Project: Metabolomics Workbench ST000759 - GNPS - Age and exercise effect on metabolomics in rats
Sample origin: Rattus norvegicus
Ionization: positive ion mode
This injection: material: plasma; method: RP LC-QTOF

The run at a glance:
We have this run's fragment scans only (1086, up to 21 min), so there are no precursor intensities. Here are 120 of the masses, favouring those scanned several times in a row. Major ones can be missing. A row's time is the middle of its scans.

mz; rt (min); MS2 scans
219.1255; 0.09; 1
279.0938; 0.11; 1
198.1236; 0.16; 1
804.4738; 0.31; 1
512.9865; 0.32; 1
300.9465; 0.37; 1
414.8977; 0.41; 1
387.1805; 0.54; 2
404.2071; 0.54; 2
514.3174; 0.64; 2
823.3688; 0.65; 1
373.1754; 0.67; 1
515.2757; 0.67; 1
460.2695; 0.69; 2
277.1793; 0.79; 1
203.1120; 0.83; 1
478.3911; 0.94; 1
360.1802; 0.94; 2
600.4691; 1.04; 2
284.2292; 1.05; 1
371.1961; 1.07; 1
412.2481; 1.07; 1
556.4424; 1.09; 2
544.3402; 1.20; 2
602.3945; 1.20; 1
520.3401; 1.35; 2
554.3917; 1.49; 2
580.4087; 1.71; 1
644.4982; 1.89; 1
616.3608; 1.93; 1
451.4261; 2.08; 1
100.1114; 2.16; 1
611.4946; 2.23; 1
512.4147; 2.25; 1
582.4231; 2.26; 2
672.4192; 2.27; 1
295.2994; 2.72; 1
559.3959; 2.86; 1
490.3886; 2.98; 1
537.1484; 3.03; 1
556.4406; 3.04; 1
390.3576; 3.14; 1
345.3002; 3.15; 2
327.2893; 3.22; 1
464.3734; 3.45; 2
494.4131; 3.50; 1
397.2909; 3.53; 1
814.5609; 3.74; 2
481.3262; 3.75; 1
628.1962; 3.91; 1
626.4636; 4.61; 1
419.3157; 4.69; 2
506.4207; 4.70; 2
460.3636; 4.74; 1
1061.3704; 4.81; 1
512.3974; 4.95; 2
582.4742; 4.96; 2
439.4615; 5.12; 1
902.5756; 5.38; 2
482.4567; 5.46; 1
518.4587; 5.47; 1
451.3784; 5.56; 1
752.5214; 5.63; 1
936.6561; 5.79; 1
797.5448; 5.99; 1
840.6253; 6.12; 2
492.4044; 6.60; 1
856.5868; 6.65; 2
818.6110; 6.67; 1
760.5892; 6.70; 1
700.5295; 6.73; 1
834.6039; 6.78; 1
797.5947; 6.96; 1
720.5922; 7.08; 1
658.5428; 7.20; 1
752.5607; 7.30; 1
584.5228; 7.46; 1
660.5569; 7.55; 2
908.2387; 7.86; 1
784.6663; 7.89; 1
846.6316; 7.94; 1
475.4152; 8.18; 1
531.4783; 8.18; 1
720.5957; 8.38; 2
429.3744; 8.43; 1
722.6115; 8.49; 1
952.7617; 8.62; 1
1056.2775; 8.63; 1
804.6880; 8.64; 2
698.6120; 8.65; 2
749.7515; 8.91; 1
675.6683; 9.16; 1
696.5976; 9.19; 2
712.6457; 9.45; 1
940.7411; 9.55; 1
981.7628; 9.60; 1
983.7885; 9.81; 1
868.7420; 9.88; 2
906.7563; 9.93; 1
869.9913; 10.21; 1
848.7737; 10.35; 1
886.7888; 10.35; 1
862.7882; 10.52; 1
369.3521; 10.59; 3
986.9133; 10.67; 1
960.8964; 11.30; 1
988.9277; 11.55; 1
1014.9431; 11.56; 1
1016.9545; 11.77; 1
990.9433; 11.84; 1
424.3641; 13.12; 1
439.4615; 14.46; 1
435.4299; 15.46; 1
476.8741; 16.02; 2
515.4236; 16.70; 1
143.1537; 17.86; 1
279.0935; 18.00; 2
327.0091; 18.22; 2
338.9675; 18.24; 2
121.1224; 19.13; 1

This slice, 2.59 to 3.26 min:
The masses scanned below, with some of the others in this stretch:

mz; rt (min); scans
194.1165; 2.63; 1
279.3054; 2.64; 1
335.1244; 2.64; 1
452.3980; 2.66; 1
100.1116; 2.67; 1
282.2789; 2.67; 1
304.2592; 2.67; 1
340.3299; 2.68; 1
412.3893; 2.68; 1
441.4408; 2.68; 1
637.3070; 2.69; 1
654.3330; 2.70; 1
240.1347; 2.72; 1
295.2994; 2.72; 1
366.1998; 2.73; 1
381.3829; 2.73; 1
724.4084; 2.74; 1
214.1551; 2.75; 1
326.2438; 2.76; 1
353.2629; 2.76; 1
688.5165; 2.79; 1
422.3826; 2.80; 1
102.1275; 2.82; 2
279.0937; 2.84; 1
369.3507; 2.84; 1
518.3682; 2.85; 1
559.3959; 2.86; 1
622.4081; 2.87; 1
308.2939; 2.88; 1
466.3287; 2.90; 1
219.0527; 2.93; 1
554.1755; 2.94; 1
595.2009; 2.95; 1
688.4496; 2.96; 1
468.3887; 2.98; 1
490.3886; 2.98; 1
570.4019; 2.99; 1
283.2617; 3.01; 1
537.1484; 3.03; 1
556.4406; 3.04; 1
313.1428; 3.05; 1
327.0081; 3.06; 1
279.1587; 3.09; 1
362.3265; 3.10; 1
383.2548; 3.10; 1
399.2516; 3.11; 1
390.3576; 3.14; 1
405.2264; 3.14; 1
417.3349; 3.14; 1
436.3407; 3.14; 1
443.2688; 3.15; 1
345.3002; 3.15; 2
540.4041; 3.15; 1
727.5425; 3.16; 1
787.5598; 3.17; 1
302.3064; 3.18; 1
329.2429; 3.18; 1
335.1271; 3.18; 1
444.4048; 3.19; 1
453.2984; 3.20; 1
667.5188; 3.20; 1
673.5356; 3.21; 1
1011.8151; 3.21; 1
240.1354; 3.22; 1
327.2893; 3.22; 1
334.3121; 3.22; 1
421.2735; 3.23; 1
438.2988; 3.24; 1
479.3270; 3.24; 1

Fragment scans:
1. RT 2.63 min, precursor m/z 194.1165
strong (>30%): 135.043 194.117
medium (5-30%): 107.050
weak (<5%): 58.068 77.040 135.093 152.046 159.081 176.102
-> Tentative composition C11H16NO2+. The call may need more than this one scan. Confidence 0.64.
Annotated peaks: 194.117 C11H16NO2+ (precursor) | 159.081 C11H11O+ (loss of H2O + NH3) | 135.043 C8H7O2+ (loss of C3H9N) | 107.050 C7H7O+ (loss of C4H9NO)

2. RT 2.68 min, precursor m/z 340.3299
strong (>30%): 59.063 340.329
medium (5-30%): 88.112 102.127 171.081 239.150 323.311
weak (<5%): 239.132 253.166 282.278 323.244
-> By mass alone: 102.127 C6H16N+, 88.112 C5H14N+.

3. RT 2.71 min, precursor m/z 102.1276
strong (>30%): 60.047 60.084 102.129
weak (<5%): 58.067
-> Tentative composition C6H16N+.

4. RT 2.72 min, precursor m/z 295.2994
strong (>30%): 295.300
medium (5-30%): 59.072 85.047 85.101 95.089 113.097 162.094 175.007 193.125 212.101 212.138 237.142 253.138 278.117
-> By mass alone: 113.097 C7H13O+, 85.101 C6H13+.

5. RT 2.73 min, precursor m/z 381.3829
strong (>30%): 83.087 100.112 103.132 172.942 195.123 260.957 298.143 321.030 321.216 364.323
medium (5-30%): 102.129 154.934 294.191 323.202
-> By mass alone: 102.129 C6H16N+, 100.112 C6H14N+.

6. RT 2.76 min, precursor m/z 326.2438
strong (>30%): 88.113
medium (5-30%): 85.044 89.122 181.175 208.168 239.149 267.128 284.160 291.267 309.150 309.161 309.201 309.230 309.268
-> By mass alone: 88.113 C5H14N+.

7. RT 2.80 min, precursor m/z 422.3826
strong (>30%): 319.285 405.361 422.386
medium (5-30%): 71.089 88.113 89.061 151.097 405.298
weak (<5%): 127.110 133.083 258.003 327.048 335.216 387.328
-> By mass alone: 89.061 C4H9O2+, 88.113 C5H14N+.

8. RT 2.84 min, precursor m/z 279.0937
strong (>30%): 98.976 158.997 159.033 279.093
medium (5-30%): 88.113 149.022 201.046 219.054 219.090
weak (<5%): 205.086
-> Reads as metal adduct ion. Confidence 0.62.

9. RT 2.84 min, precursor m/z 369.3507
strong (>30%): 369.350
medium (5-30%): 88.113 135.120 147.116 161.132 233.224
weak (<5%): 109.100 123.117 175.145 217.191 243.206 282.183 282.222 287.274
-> Tentative composition C27H45+.

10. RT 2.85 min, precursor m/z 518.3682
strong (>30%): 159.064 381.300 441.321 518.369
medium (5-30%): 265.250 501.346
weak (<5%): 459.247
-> [M+NH4]+ of C27H48O8; a weak lead is 2,3-diacetyloxypropyl 12-acetyloxyoctadecanoate, CCCCCCC(CCCCCCCCCCC(=O)OCC(COC(C)=O)OC(C)=O)OC(C)=O or something close to it. Confidence 0.52.
Ranked candidates for C27H48O8 [M+NH4]+: 2,3-diacetyloxypropyl 12-acetyloxyoctadecanoate, CCCCCCC(CCCCCCCCCCC(=O)OCC(COC(C)=O)OC(C)=O)OC(C)=O, p=39% | 1,3-diacetyloxypropan-2-yl 12-acetyloxyoctadecanoate, CCCCCCC(CCCCCCCCCCC(=O)OC(COC(C)=O)COC(C)=O)OC(C)=O, p=7% | 2,3-diacetyloxypropyl 10-acetyloxyoctadecanoate, CCCCCCCCC(CCCCCCCCC(=O)OCC(COC(C)=O)OC(C)=O)OC(C)=O, p=4% | something else, p=50%
Annotated peaks: 518.369 C27H52NO8+ (precursor) | 501.346 C27H49O8+ (loss of NH3) | 441.321 C25H45O6+ (loss of C2H7NO2) | 381.300 C23H41O4+

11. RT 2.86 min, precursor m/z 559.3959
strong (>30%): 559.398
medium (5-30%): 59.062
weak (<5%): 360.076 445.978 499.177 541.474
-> Ion formula C29H55N2O8+; adduct and structure open. This ion alone may not settle the call.

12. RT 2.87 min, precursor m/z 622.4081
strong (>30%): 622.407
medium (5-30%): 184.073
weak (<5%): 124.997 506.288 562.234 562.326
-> Probably PC 23:1;O, C31H60NO9P, as [M+H]+. Confidence 0.81.
Annotated peaks: 622.407 C31H61NO9P+ (precursor) | 506.288 C24H45NO8P+ | 184.073 C5H15NO4P+

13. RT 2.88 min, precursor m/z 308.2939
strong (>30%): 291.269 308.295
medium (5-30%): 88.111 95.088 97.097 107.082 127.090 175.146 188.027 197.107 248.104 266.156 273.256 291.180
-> Losses from the precursor: H2O + NH3 to 273.256.

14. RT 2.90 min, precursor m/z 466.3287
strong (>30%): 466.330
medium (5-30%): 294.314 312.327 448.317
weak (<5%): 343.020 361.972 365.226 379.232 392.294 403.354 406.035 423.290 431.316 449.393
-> C23H49NO6P+; most likely C23H48NO6P as [M+H]+. No structure assigned. Confidence 0.92.
Annotated peaks: 466.330 C23H49NO6P+ (precursor) | 448.317 C23H47NO5P+ (loss of H2O) | 423.290 C21H44O6P+ (loss of C2H5N) | 392.294 C20H43NO4P+ (loss of C3H6O2) | 312.327 C20H42NO+ | 294.314 C20H40N+

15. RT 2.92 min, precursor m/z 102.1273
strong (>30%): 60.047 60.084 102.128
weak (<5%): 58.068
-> Tentative composition C6H16N+.

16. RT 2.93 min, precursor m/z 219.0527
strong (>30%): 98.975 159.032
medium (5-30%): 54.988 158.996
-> Reads as metal adduct ion. Confidence 0.60.

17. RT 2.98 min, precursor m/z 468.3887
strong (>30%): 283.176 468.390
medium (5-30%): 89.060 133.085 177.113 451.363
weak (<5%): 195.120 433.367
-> [M+NH4]+ of C24H50O7; a weak lead is Hexaethylene glycol monododecyl ether, CCCCCCCCCCCCOCCOCCOCCOCCOCCOCCO or something close to it. Confidence 0.51.
Ranked candidates for C24H50O7 [M+NH4]+: Hexaethylene glycol monododecyl ether, CCCCCCCCCCCCOCCOCCOCCOCCOCCOCCO, p=27% | CCCCCCCCCCC(C)OCCOCCOCCOCCOCCOCCO (in silico), p=4% | CCCCCCCC(CCCC)OCCOCCOCCOCCOCCOCCO, p=3% | something else, p=66%
Annotated peaks: 468.390 C24H54NO7+ (precursor) | 451.363 C24H51O7+ (loss of NH3) | 283.176 C12H27O7+

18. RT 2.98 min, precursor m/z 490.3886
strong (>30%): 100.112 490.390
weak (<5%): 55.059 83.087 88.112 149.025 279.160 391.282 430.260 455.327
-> C30H52NO4+; most likely C30H51NO4 as [M+H]+. No structure assigned. Confidence 0.86.
Annotated peaks: 490.390 C30H52NO4+ (precursor) | 391.282 C24H39O4+ (loss of C6H13N) | 100.112 C6H14N+ | 88.112 C5H14N+ | 83.087 C6H11+

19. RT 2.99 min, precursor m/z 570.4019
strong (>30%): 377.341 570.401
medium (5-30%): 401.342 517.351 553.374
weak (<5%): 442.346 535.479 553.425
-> [M+NH4]+ of C31H52O8; a weak lead is CCCCCCCCCCCCCCCCCCCc1cc(O)cc(OC2OC(C(=O)O)C(O)C(O)C2O)c1 or something close to it. Confidence 0.69.
Annotated peaks: 570.401 C31H56NO8+ (precursor) | 553.374 C31H53O8+ (loss of NH3) | 517.351 C31H49O6+ (loss of 2 H2O + NH3) | 401.342 C27H45O2+ | 377.341 C25H45O2+

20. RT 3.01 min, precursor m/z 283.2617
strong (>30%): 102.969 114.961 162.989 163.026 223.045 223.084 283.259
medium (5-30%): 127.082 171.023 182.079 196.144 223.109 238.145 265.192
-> Ion formula C18H35O2+; adduct and structure open. A better scan would help confirm this. Some main peaks are unassigned, so the spectrum may be mixed.

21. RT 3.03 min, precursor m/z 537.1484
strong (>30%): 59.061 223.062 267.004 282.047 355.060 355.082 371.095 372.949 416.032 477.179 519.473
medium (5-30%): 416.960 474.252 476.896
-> Reads as siloxane background ion. A better scan would help confirm this. Confidence 0.81.

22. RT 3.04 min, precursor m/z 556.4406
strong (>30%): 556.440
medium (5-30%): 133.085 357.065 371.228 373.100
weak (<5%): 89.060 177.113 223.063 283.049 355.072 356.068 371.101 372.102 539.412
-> C28H62NO9+; most likely C28H58O9 as [M+NH4]+. No structure assigned. Confidence 0.83.
Ranked candidates for C28H58O9 [M+NH4]+: Octaethylene glycol monododecyl ether, CCCCCCCCCCCCOCCOCCOCCOCCOCCOCCOCCOCCO, p=44% | CCCCCCCCCCC(C)OCCOCCOCCOCCOCCOCCOCCOCCO (in silico), p=5% | CC(C)CC(C)CC(CC(C)C)OCCOCCOCCOCCOCCOCCOCCOCCO, p=3% | something else, p=48%
Annotated peaks: 556.440 C28H62NO9+ (precursor) | 539.412 C28H59O9+ (loss of NH3) | 371.228 C16H35O9+ | 177.113 C8H17O4+ | 89.060 C4H9O2+

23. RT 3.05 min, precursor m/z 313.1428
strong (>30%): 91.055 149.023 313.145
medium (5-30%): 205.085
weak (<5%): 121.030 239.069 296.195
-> [M+H]+ of C19H20O4; probably Benzyl butyl phthalate, CCCCOC(=O)c1ccccc1C(=O)OCc1ccccc1 or a near isomer. Confidence 0.81.
Ranked candidates for C19H20O4 [M+H]+: Benzyl butyl phthalate, CCCCOC(=O)c1ccccc1C(=O)OCc1ccccc1, p=45% | something else, p=55%
Annotated peaks: 313.145 C19H21O4+ (precursor) | 239.069 C15H11O3+ (loss of C4H10O) | 205.085 C12H13O3+ | 149.023 C8H5O3+ | 91.055 C7H7+

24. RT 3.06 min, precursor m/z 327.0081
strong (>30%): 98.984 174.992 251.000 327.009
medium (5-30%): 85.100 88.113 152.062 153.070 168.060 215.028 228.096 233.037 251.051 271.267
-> C9H19Cl3O4P+; most likely C9H18Cl3O4P as [M+H]+. No structure assigned. Confidence 0.86.
Ranked candidates for C9H18Cl3O4P [M+H]+: Tris(1-chloro-2-propyl)phosphate, CC(CCl)OP(=O)(OC(C)CCl)OC(C)CCl, p=14% | Tris(3-chloropropyl) phosphate, O=P(OCCCCl)(OCCCCl)OCCCCl, p=3% | something else, p=83%
Annotated peaks: 327.009 C9H19Cl3O4P+ (precursor) | 85.100 C6H13+

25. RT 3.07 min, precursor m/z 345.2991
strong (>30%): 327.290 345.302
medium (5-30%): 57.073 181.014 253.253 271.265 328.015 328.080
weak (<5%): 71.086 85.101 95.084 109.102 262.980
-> A weak lead: MG 17:0, C20H40O4, [M+H]+. Confidence 0.61.
Annotated peaks: 345.302 C20H41O4+ (precursor) | 327.290 C20H39O3+ (loss of H2O) | 271.265 C17H35O2+ (loss of C3H6O2) | 253.253 C17H33O+ (loss of C3H8O3) | 71.086 C5H11+

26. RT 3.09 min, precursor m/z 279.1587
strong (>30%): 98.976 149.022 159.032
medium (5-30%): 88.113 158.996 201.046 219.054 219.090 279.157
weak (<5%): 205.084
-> Reads as calcium adduct ion (CaC10H27N2O4+). Confidence 0.73.

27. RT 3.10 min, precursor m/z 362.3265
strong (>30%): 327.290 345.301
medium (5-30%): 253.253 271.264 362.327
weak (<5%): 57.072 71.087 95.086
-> Appears at about the same time as scan 25, and together they fit one molecule, C20H40O4, as [M+H]+ there and [M+NH4]+ here. Probably MG 17:0, C20H40O4, as [M+NH4]+. Confidence 0.83.
Annotated peaks: 362.327 C20H44NO4+ (precursor) | 345.301 C20H41O4+ (loss of NH3) | 327.290 C20H39O3+ (loss of H2O + NH3) | 271.264 C17H35O2+ (loss of C3H9NO2) | 253.253 C17H33O+ | 95.086 C7H11+

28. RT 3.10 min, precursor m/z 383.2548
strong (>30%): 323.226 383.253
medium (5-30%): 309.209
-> Appears at about the same time as scan 27, and the two masses fit one molecule, C20H40O4, as [M+NH4]+ there and [M+K]+ here. So this ion is probably C20H40KO4+.

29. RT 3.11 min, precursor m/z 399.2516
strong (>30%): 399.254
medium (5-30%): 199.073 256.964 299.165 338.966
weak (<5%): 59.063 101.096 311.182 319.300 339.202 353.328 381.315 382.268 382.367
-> Ion formula C18H40O7P+; adduct and structure open.

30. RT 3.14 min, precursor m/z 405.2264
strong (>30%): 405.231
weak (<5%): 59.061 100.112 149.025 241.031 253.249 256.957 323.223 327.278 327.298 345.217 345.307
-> By mass alone: 100.112 C6H14N+, 59.061 C2H7N2+.

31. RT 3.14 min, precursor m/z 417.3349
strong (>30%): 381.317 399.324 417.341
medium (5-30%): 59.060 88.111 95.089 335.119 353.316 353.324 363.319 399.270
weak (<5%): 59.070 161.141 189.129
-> Losses from the precursor: H2O to 399.324, CH2O2 + H2O to 353.316. By mass alone: 88.111 C5H14N+, 59.060 C2H7N2+.

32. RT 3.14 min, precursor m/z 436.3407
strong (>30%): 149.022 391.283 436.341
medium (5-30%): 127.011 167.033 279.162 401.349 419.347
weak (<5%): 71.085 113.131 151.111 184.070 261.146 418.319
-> Tentative composition C26H46NO4+. A better scan would help confirm this. Confidence 0.65.
Ranked candidates for C26H42O4 [M+NH4]+: Diisononyl phthalate, CC(C)CCCCCCOC(=O)c1ccccc1C(=O)OCCCCCCC(C)C, p=14% | Dinonyl phthalate, CCCCCCCCCOC(=O)c1ccccc1C(=O)OCCCCCCCCC, p=3% | Octyl decyl phthalate, CCCCCCCCCCOC(=O)c1ccccc1C(=O)OCCCCCCCC, p=3% | something else, p=80%
Annotated peaks: 436.341 C26H46NO4+ (precursor) | 391.283 C24H39O4+ (loss of C2H7N) | 167.033 C8H7O4+ | 151.111 C10H15O+ | 149.022 C8H5O3+ | 71.085 C5H11+

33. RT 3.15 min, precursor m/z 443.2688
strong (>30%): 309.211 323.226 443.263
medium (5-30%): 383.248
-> Formula candidates: C20H45O6P2+, score 0.16. Losses from the precursor: C2H4O2 to 383.248.

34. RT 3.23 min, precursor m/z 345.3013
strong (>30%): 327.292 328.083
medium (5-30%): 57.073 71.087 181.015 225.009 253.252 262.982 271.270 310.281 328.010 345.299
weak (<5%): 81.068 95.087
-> Elutes with scan 27, and the two masses fit one molecule, C20H40O4, as [M+NH4]+ there and [M+H]+ here. Without that clue: Losses from the precursor: H2O to 327.292. By mass alone: 71.087 C5H11+.

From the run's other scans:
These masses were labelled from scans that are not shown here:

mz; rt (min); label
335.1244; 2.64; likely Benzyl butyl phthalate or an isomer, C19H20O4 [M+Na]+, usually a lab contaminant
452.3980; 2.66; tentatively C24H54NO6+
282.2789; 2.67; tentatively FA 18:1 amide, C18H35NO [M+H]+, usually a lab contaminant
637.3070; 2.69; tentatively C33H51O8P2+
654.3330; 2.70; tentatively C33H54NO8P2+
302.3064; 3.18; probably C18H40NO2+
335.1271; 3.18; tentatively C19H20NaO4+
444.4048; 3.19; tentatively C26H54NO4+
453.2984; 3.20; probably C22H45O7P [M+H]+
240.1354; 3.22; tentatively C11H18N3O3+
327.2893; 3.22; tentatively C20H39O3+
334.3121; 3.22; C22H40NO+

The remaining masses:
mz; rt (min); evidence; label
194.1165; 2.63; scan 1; tentatively C11H16NO2+
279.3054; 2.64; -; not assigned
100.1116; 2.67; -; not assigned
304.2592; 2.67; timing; probably [M+Na]+ of the molecule that gives 282.2789 (tentatively FA 18:1 amide), usually a lab contaminant
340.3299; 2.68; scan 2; not assigned
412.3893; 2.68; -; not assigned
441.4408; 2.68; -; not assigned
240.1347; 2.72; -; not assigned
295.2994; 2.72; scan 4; not assigned
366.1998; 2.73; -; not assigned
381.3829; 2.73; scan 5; not assigned
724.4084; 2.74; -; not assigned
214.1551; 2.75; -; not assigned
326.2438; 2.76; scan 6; not assigned
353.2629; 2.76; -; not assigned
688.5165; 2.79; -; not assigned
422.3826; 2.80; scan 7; not assigned
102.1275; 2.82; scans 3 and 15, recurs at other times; tentatively C6H16N+ (perhaps background, or a peak's tail)
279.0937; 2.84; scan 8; probably a metal adduct ion
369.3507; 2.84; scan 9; tentatively C27H45+
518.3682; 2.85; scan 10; tentatively 2,3-diacetyloxypropyl 12-acetyloxyoctadecanoate or an isomer, C27H48O8 [M+NH4]+
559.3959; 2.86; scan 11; probably C29H55N2O8+
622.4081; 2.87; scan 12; likely PC 23:1;O, C31H60NO9P [M+H]+
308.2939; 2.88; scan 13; not assigned
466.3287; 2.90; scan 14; probably C23H48NO6P [M+H]+
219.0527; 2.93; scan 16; probably a metal adduct ion
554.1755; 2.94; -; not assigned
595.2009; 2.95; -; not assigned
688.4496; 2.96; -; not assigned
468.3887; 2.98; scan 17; tentatively Hexaethylene glycol monododecyl ether or an isomer, C24H50O7 [M+NH4]+, usually a lab contaminant
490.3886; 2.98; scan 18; probably C30H51NO4 [M+H]+
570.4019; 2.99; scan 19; tentatively CCCCCCCCCCCCCCCCCCCc1cc(O)cc(OC2OC(C(=O)O)C(O)C(O)C2O)c1 or an isomer, C31H52O8 [M+NH4]+
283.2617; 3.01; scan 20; probably C18H35O2+ (the spectrum may be mixed)
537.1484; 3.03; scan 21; probably a siloxane background ion
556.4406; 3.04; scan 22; probably C28H58O9 [M+NH4]+
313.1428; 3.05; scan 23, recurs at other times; likely Benzyl butyl phthalate or an isomer, C19H20O4 [M+H]+, usually a lab contaminant (perhaps background, or a peak's tail)
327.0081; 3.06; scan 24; probably C9H18Cl3O4P [M+H]+
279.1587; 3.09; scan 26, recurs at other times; probably a calcium adduct ion (perhaps background, or a peak's tail)
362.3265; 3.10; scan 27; likely MG 17:0, C20H40O4 [M+NH4]+
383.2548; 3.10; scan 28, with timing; probably [M+K]+ of the molecule that gives 362.3265 (likely MG 17:0)
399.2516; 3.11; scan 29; probably C18H40O7P+
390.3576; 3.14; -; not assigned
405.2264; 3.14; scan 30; not assigned
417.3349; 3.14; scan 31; not assigned
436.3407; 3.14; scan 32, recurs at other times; tentatively C26H46NO4+ (perhaps background, or a peak's tail)
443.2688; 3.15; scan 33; not assigned
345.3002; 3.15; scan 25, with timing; probably [M+H]+ of the molecule that gives 362.3265 (likely MG 17:0)
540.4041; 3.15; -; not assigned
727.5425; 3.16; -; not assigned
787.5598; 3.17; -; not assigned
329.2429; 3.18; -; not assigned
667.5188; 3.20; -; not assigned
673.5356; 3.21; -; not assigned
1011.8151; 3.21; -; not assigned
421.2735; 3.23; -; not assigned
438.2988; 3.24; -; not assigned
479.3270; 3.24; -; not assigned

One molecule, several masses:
- At 2.67 min, 2 masses probably come from one molecule, tentatively FA 18:1 amide (C18H35NO), usually a lab contaminant: 282.2789 [M+H]+ and 304.2592 [M+Na]+.
- At 3.10 min, 3 masses probably come from one molecule, likely MG 17:0 (C20H40O4): 362.3265 [M+NH4]+, 345.3002 [M+H]+ and 383.2548 [M+K]+.